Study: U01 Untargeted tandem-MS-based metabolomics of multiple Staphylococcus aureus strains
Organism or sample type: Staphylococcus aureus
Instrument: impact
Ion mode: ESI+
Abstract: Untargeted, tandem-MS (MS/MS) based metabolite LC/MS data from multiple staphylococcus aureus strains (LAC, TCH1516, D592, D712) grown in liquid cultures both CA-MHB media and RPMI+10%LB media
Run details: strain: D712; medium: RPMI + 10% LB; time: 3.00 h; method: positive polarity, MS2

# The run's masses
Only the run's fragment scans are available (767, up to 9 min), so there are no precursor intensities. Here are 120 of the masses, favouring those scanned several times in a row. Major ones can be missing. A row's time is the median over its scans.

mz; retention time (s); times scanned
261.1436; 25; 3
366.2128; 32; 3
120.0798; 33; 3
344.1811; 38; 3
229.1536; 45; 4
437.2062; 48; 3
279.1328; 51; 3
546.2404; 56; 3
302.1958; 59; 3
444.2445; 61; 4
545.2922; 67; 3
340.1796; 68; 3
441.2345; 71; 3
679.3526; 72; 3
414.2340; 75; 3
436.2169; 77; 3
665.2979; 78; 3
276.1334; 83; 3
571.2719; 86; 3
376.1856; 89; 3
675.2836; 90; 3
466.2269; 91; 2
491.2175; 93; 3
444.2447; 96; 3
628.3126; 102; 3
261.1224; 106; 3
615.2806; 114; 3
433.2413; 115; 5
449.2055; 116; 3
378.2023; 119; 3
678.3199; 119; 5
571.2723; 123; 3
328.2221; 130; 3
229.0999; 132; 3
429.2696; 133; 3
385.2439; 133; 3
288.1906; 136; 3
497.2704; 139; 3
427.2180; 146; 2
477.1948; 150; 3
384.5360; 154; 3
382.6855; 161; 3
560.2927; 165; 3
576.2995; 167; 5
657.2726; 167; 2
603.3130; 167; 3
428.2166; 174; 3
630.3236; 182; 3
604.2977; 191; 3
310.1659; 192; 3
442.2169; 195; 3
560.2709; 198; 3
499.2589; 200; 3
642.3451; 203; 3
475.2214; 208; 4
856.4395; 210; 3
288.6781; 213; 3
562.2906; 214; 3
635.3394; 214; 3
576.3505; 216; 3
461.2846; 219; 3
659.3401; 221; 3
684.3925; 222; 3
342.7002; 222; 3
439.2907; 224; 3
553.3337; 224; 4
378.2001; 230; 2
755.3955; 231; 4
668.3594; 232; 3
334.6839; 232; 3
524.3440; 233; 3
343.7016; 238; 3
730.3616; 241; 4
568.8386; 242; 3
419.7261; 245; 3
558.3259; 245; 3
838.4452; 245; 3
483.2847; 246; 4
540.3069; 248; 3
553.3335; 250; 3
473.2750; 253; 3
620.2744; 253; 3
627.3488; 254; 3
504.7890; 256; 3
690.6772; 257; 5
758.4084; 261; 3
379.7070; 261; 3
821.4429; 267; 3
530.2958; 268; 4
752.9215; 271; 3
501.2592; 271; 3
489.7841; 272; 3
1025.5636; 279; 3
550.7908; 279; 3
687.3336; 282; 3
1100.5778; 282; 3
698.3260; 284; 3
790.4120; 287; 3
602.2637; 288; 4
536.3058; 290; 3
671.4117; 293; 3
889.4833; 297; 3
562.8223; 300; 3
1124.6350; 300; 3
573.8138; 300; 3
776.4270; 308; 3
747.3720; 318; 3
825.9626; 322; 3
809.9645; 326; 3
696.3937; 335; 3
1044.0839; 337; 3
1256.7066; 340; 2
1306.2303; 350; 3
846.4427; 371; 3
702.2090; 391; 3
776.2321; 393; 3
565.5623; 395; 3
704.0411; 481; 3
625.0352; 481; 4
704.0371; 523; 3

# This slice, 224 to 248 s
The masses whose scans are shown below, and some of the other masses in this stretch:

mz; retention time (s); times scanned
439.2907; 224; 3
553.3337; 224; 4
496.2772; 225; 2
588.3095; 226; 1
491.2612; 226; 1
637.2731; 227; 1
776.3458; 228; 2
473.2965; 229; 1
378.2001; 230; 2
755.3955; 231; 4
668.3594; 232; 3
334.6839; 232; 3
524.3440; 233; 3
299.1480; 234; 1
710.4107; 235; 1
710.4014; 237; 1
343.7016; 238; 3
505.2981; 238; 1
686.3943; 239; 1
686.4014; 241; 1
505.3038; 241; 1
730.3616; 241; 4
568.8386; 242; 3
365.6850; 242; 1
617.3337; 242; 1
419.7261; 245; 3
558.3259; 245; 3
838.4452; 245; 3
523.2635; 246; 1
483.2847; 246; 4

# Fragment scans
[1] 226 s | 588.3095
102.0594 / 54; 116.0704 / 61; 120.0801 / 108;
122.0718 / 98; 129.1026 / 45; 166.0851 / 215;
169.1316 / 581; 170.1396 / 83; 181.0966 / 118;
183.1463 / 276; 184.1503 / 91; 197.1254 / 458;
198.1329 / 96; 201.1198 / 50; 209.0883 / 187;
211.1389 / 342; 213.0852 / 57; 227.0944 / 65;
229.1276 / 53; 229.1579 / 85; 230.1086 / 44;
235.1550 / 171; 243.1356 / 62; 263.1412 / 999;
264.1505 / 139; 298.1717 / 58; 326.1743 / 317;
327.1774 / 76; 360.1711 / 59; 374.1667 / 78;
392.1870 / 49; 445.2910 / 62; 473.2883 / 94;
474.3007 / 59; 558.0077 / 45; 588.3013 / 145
Low-mass fragments fit 120.0801 C8H10N+, 116.0704 C5H10NO2+. No confident formula. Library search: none.

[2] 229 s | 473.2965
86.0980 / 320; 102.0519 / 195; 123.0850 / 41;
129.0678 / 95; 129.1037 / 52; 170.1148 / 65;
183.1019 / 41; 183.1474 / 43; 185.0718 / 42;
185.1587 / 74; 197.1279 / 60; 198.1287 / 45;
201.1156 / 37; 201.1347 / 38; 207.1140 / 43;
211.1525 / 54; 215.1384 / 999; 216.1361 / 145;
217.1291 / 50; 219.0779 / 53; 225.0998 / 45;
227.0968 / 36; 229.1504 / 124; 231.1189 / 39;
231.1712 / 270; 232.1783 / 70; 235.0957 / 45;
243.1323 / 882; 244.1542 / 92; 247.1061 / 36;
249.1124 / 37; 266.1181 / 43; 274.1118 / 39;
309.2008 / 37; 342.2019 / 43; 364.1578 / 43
Likely formula C22H40N4O7 ([M+H]+, ion C22H41N4O7+).
Fragment ions: 183.1019 C10H15O3+; 183.1474 C10H19N2O+; 197.1279 C10H17N2O2+; 207.1140 C16H15+; 215.1384 C10H19N2O3+; 217.1291 C8H17N4O3+; 225.0998 C14H13N2O+; 232.1783 C14H22N3+; 243.1323 C11H19N2O4+; 244.1542 C12H22NO4+

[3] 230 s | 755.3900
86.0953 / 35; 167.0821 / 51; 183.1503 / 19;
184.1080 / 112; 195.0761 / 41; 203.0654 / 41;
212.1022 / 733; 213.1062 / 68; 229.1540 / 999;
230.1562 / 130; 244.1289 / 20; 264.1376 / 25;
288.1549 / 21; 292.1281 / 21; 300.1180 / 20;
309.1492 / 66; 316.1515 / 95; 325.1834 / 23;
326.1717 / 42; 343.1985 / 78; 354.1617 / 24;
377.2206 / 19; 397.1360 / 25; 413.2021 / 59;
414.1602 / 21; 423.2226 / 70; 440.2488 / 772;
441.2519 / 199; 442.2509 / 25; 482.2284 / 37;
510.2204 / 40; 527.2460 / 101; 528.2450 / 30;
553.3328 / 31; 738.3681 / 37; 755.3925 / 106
Likely formula C33H54N8O12 ([M+H]+, ion C33H55N8O12+).
Fragment ions: 167.0821 C8H11N2O2+; 184.1080 C8H14N3O2+; 195.0761 C9H11N2O3+; 212.1022 C9H14N3O3+; 229.1540 C11H21N2O3+; 510.2204 C22H32N5O9+; 755.3925 C33H55N8O12+ precursor

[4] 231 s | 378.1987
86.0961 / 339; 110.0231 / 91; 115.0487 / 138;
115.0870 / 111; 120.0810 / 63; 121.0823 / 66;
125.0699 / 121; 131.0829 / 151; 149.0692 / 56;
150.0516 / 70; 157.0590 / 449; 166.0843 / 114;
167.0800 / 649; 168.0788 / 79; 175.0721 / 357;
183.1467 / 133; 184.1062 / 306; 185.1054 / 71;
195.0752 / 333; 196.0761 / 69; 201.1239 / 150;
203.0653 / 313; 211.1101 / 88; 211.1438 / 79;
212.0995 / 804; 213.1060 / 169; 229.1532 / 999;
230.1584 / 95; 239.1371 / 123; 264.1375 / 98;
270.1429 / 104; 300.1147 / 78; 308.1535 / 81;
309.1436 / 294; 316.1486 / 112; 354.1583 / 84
Reads as magnesium adduct ion (MgC18H30N2O5+).

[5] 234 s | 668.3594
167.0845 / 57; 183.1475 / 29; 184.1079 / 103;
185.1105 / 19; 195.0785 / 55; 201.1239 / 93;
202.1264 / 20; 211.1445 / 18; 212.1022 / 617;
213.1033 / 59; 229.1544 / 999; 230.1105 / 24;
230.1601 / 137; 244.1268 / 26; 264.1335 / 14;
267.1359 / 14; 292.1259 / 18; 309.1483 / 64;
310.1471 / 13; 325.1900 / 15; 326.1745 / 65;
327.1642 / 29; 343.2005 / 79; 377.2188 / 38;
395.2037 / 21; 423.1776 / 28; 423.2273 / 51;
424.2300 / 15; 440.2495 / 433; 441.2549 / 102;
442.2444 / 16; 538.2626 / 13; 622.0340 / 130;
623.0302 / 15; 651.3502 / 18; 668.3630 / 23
Likely formula C30H49N7O10 ([M+H]+, ion C30H50N7O10+). Likely class: Peptidomimetics.
Fragment ions: 167.0845 C13H11+; 184.1079 C8H14N3O2+; 195.0785 C14H11O+; 201.1239 C9H17N2O3+; 212.1022 C9H14N3O3+; 229.1544 C11H21N2O3+; 343.2005 C20H27N2O3+; 668.3630 C30H50N7O10+ precursor

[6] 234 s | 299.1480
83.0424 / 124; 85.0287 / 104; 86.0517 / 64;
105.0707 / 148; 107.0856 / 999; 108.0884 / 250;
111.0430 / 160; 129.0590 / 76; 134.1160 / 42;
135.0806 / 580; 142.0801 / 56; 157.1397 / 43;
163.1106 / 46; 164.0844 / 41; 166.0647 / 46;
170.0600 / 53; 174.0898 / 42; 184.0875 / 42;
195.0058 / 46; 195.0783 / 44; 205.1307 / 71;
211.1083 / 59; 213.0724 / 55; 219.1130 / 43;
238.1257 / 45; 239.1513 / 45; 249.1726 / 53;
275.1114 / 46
Best ion formula, uncertain: C15H23O6+.
Fragment ions: 85.0287 C4H5O2+; 105.0707 C8H9+; 107.0856 C8H11+; 111.0430 C6H7O2+; 135.0806 C9H11O+; 163.1106 C11H15O+; 195.0783 C14H11O+

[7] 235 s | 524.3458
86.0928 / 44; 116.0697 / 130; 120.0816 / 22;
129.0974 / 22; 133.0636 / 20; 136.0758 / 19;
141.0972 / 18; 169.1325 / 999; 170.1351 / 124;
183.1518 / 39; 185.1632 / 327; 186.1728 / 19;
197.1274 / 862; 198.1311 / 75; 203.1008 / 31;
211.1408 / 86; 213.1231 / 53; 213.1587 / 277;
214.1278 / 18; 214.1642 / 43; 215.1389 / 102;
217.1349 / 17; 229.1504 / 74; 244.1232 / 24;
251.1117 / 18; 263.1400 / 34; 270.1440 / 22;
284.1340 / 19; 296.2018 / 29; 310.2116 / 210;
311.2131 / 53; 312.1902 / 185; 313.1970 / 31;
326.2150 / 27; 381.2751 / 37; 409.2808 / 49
Likely formula C26H45N5O6 ([M+H]+, ion C26H46N5O6+). Likely class: Polypeptides.
Chance of each structure for C26H45N5O6 [M+H]+: CC(C)CC(NC(=O)C(N)C(C)C)C(=O)N1CCCC1C(=O)NC(C(=O)N1CCCC1C(=O)O)C(C)C, p=0.45; CCC(C)C(NC(=O)C(N)C(C)C)C(=O)N1CCCC1C(=O)NC(C(=O)N1CCCC1C(=O)O)C(C)C (in silico), p=0.05; other, p=0.50
Fragment ions: 116.0697 C5H10NO2+; 169.1325 C9H17N2O+; 185.1632 C10H21N2O+; 197.1274 C10H17N2O2+; 211.1408 C6H19N4O4+; 213.1231 C10H17N2O3+; 213.1587 C11H21N2O2+; 215.1389 C10H19N2O3+; 310.2116 C16H28N3O3+; 312.1902 C15H26N3O4+; 409.2808 C21H37N4O4+

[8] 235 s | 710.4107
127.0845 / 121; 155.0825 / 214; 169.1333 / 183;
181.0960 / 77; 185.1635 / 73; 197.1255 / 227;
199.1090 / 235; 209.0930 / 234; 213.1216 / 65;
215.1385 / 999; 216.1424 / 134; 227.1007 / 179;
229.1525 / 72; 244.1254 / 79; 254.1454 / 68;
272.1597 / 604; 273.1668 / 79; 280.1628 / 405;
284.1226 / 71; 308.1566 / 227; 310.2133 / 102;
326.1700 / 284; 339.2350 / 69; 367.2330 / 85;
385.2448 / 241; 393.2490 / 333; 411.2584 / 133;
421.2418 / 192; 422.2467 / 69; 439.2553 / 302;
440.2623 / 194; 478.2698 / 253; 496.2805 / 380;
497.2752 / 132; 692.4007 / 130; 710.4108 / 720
Tentatively CC(C)CC(NC(=O)C(NC(=O)C1CCCN1C(=O)C(N)CCC(=O)O)C(C)C)C(=O)NCC(=O)N1CCCC1C(=O)NC(C(=O)O)C(C)C or a related isomer (C33H55N7O10, [M+H]+). Likely class: Polypeptides.
Fragment ions: 169.1333 C9H17N2O+; 181.0960 C9H13N2O2+; 185.1635 C10H21N2O+; 213.1216 C10H17N2O3+; 215.1385 C10H19N2O3+; 227.1007 C10H15N2O4+; 229.1525 C11H21N2O3+; 244.1254 C5H18N5O6+; 254.1454 C7H20N5O5+; 710.4108 C33H56N7O10+ precursor

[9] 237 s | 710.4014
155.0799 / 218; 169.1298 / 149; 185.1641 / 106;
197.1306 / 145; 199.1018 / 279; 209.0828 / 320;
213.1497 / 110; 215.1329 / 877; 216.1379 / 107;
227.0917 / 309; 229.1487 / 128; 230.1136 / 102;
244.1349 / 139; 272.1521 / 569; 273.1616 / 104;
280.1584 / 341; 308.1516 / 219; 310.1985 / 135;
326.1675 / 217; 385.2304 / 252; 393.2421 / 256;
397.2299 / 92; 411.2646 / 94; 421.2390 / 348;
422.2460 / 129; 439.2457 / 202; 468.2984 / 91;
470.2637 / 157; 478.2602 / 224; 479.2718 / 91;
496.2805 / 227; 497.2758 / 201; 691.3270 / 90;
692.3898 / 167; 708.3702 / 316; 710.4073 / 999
Ion formula C33H56N7O10+; adduct and structure open. Likely class: Polypeptides. A better scan would help confirm this.
Fragment ions: 155.0799 C7H11N2O2+; 185.1641 C10H21N2O+; 197.1306 C15H17+; 199.1018 C4H15N4O5+; 273.1616 C21H21+; 280.1584 C9H22N5O5+; 308.1516 C17H18N5O+; 692.3898 C33H54N7O9+ (H2O lost); 710.4073 C33H56N7O10+ precursor

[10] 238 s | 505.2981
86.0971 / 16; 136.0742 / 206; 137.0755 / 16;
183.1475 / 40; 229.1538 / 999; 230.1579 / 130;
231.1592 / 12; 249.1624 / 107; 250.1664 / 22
Tentatively CCC(C)C(NC(=O)C1CCCN1C(=O)C(NC(=O)C(N)Cc1ccc(O)cc1)C(C)CC)C(=O)O or a related isomer (C26H40N4O6, [M+H]+). Likely class: Polypeptides.
Chance of each structure for C26H40N4O6 [M+H]+: CCC(C)C(NC(=O)C1CCCN1C(=O)C(NC(=O)C(N)Cc1ccc(O)cc1)C(C)CC)C(=O)O, p=0.38; CCC(C)C(NC(=O)C1CCCN1C(=O)C(CC(C)C)NC(=O)C(N)Cc1ccc(O)cc1)C(=O)O (in silico), p=0.03; CCC(C)C(NC(=O)C(N)Cc1ccc(O)cc1)C(=O)N1CCCC1C(=O)NC(CC(C)C)C(=O)O (in silico), p=0.03; other, p=0.56
Fragment ions: 136.0742 C8H10NO+; 229.1538 C11H21N2O3+; 249.1624 C19H21+

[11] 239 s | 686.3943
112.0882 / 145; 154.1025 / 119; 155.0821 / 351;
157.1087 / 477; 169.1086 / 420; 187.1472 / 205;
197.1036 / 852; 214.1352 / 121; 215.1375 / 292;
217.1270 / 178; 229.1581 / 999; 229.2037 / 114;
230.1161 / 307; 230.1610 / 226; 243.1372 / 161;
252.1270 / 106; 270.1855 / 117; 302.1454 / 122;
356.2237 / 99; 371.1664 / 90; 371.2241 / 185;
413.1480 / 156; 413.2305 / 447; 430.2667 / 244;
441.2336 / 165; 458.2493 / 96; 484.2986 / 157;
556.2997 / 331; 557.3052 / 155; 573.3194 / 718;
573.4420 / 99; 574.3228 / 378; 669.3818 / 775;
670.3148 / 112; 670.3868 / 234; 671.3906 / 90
Likely formula C33H51N9O7 ([M+H]+, ion C33H52N9O7+). A better scan would help confirm this.
Chance of each structure for C33H51N9O7 [M+H]+: CCC(C)C(NC(=O)C1CCCN1C(=O)C(Cc1ccccc1)NC(=O)C1CCCN1C(=O)CNC(=O)C(N)CCCNC(=N)N)C(=O)O, p=0.33; other, p=0.67
Fragment ions: 155.0821 C7H11N2O2+; 169.1086 C7H13N4O+; 187.1472 C14H19+; 215.1375 C10H19N2O3+; 229.1581 C16H21O+; 230.1161 C14H16NO2+; 243.1372 C16H19O2+; 356.2237 C11H30N7O6+; 413.1480 C14H21N8O7+; 573.3194 C32H41N6O4+

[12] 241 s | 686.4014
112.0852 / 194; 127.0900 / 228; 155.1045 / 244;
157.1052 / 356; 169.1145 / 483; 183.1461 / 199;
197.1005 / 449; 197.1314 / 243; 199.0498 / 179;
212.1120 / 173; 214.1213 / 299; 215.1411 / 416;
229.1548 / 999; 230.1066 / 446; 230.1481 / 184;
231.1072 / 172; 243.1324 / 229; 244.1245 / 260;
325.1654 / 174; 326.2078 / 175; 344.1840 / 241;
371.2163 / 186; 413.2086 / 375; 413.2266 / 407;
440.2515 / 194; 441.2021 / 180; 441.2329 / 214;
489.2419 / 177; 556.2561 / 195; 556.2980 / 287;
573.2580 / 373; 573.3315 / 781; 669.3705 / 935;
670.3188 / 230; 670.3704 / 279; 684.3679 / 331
Tentatively CCC(C)C(NC(=O)C1CCCN1C(=O)C(Cc1ccccc1)NC(=O)C1CCCN1C(=O)CNC(=O)C(N)CCCNC(=N)N)C(=O)O or a related isomer (C33H51N9O7, [M+H]+). Likely class: Polypeptides. A better scan would help confirm this.
Fragment ions: 112.0852 C5H10N3+; 197.1005 C7H17O6+; 197.1314 C15H17+; 199.0498 C11H7N2O2+; 214.1213 C14H16NO+; 215.1411 C15H19O+; 229.1548 C11H21N2O3+; 413.2086 C23H29N2O5+; 441.2021 C24H29N2O6+; 489.2419 C23H33N6O6+; 556.2561 C25H34N9O6+; 573.3315 C31H41N8O3+; 669.3705 C33H49N8O7+ (NH3 lost)

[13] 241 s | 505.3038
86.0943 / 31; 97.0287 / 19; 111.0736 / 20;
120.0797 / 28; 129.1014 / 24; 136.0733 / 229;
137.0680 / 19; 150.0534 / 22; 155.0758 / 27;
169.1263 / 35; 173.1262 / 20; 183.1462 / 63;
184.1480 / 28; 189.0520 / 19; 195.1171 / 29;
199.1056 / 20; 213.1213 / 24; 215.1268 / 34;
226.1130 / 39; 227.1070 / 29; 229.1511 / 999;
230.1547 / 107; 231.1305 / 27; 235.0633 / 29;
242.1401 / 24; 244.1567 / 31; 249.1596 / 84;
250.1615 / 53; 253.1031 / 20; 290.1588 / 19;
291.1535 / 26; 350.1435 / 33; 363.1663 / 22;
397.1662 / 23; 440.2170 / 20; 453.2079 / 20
Ion formula C26H41N4O6+; adduct and structure open. A better scan would help confirm this. Much of the strong signal is not assigned to this ion.

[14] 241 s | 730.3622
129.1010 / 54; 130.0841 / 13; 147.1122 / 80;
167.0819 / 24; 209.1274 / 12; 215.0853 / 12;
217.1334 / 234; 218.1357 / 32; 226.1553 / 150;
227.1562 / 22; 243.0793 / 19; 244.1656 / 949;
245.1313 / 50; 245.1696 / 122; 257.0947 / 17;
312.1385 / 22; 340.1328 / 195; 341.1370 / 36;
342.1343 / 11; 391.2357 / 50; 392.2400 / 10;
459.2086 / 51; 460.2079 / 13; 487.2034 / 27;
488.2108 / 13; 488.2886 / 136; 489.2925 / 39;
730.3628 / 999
Appears at about the same time as scan 12, and the two masses fit one molecule, C33H51N9O7, as [M+H]+ there and [M+2Na-H]+ here. Without that clue: Likely formula C35H51N7O8S ([M+H]+, ion C35H52N7O8S+).
Chance of each structure for C35H51N7O8S [M+H]+: CSCCC(NC(=O)C1CCC(=O)N1)C(=O)N1CCCC1C(=O)NC(Cc1ccccc1)C(=O)N1CCCC1C(=O)NC(CCCCN)C(=O)O (in silico), p=0.23; other, p=0.77
Fragment ions: 129.1010 C6H13N2O+; 147.1122 C6H15N2O2+; 217.1334 C13H17N2O+; 730.3628 C35H52N7O8S+ precursor

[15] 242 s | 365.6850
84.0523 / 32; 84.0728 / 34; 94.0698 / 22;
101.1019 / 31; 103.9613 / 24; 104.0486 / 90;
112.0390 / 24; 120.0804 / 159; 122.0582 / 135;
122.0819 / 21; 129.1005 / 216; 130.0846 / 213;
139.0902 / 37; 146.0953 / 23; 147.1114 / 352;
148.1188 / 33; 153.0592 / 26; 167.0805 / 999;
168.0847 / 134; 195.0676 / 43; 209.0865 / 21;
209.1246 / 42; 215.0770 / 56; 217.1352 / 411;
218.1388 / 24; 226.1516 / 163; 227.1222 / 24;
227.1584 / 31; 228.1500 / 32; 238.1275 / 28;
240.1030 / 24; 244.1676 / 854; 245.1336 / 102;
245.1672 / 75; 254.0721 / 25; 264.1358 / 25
Low-mass fragments fit 147.1114 C6H15N2O2+, 120.0804 C8H10N+. Possible markers: 120.0804 (phenylalanine immonium). No confident formula. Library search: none.

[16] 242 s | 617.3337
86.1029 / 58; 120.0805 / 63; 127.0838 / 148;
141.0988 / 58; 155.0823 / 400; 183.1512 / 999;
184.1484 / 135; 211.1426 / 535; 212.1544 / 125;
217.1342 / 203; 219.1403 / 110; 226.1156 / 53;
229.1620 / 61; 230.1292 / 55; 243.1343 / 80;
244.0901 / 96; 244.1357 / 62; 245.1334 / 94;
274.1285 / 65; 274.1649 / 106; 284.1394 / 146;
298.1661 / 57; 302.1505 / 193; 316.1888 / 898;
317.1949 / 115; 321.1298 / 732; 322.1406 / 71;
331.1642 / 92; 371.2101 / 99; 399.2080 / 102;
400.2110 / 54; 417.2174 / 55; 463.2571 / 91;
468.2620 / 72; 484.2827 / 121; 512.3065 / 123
Best ion formula, uncertain: C30H45N6O8+. A better scan would help confirm this.
Fragment ions: 120.0805 C8H10N+; 211.1426 C11H19N2O2+; 217.1342 C13H17N2O+; 316.1888 C19H26NO3+; 371.2101 C13H31N4O8+; 399.2080 C19H31N2O7+; 400.2110 C23H30NO5+; 463.2571 C28H35N2O4+

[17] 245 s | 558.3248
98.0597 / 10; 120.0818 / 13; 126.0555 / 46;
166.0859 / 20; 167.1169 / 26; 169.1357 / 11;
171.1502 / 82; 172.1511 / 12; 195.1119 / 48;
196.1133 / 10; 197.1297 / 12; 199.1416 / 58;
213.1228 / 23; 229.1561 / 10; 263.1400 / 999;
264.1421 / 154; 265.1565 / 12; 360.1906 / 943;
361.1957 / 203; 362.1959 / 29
[M+H]+ of C29H43N5O6; probably CC(C)C(N)C(=O)NC(C(=O)N1CCCC1C(=O)N1CCCC1C(=O)NC(Cc1ccccc1)C(=O)O)C(C)C or a near isomer. Likely class: Polypeptides.
Fragment ions: 126.0555 C6H8NO2+; 195.1119 C10H15N2O2+; 360.1906 C19H26N3O4+

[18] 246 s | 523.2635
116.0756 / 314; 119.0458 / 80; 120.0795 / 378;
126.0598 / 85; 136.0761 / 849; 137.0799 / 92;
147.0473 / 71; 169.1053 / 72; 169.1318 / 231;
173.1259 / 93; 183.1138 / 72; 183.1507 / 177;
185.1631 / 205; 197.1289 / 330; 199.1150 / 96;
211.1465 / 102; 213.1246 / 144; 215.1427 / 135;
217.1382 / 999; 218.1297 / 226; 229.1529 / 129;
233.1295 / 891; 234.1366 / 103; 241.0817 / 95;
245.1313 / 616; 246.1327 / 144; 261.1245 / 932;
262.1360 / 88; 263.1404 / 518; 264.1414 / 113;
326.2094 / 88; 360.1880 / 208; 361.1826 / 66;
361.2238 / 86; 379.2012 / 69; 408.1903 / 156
Low-mass fragments fit 136.0761 C8H10NO+. Possible markers: 136.0761 (tyrosine immonium). No confident formula. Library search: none.

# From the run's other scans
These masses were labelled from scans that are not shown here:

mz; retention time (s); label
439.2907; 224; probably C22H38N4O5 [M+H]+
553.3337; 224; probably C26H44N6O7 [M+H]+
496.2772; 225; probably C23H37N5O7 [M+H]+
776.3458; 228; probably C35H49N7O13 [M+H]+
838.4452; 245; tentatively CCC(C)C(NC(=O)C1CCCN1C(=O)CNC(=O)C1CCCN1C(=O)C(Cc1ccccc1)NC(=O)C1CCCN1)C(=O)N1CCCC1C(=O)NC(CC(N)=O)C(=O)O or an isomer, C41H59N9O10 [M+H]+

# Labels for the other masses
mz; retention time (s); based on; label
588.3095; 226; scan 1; unknown
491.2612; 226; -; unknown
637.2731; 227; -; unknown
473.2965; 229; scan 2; probably C22H40N4O7 [M+H]+
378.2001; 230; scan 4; probably a magnesium adduct ion
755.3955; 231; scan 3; probably C33H54N8O12 [M+H]+
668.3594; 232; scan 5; probably C30H49N7O10 [M+H]+
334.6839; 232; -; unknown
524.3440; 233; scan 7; probably C26H45N5O6 [M+H]+
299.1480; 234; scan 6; tentatively C15H23O6+
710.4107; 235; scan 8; tentatively CC(C)CC(NC(=O)C(NC(=O)C1CCCN1C(=O)C(N)CCC(=O)O)C(C)C)C(=O)NCC(=O)N1CCCC1C(=O)NC(C(=O)O)C(C)C or an isomer, C33H55N7O10 [M+H]+
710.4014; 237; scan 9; probably C33H56N7O10+
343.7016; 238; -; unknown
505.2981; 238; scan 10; tentatively CCC(C)C(NC(=O)C1CCCN1C(=O)C(NC(=O)C(N)Cc1ccc(O)cc1)C(C)CC)C(=O)O or an isomer, C26H40N4O6 [M+H]+
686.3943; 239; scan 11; probably C33H51N9O7 [M+H]+
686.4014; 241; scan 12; tentatively CCC(C)C(NC(=O)C1CCCN1C(=O)C(Cc1ccccc1)NC(=O)C1CCCN1C(=O)CNC(=O)C(N)CCCNC(=N)N)C(=O)O or an isomer, C33H51N9O7 [M+H]+
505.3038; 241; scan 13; probably C26H41N4O6+ (the spectrum may be mixed)
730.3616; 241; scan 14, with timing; probably C35H51N7O8S [M+H]+, though it may just be [M+2Na-H]+ of the molecule that gives 686.4014 (C33H51N9O7)
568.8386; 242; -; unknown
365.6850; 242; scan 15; unknown
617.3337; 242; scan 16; tentatively C30H45N6O8+
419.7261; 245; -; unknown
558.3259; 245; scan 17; likely CC(C)C(N)C(=O)NC(C(=O)N1CCCC1C(=O)N1CCCC1C(=O)NC(Cc1ccccc1)C(=O)O)C(C)C or an isomer, C29H43N5O6 [M+H]+
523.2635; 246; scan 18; unknown
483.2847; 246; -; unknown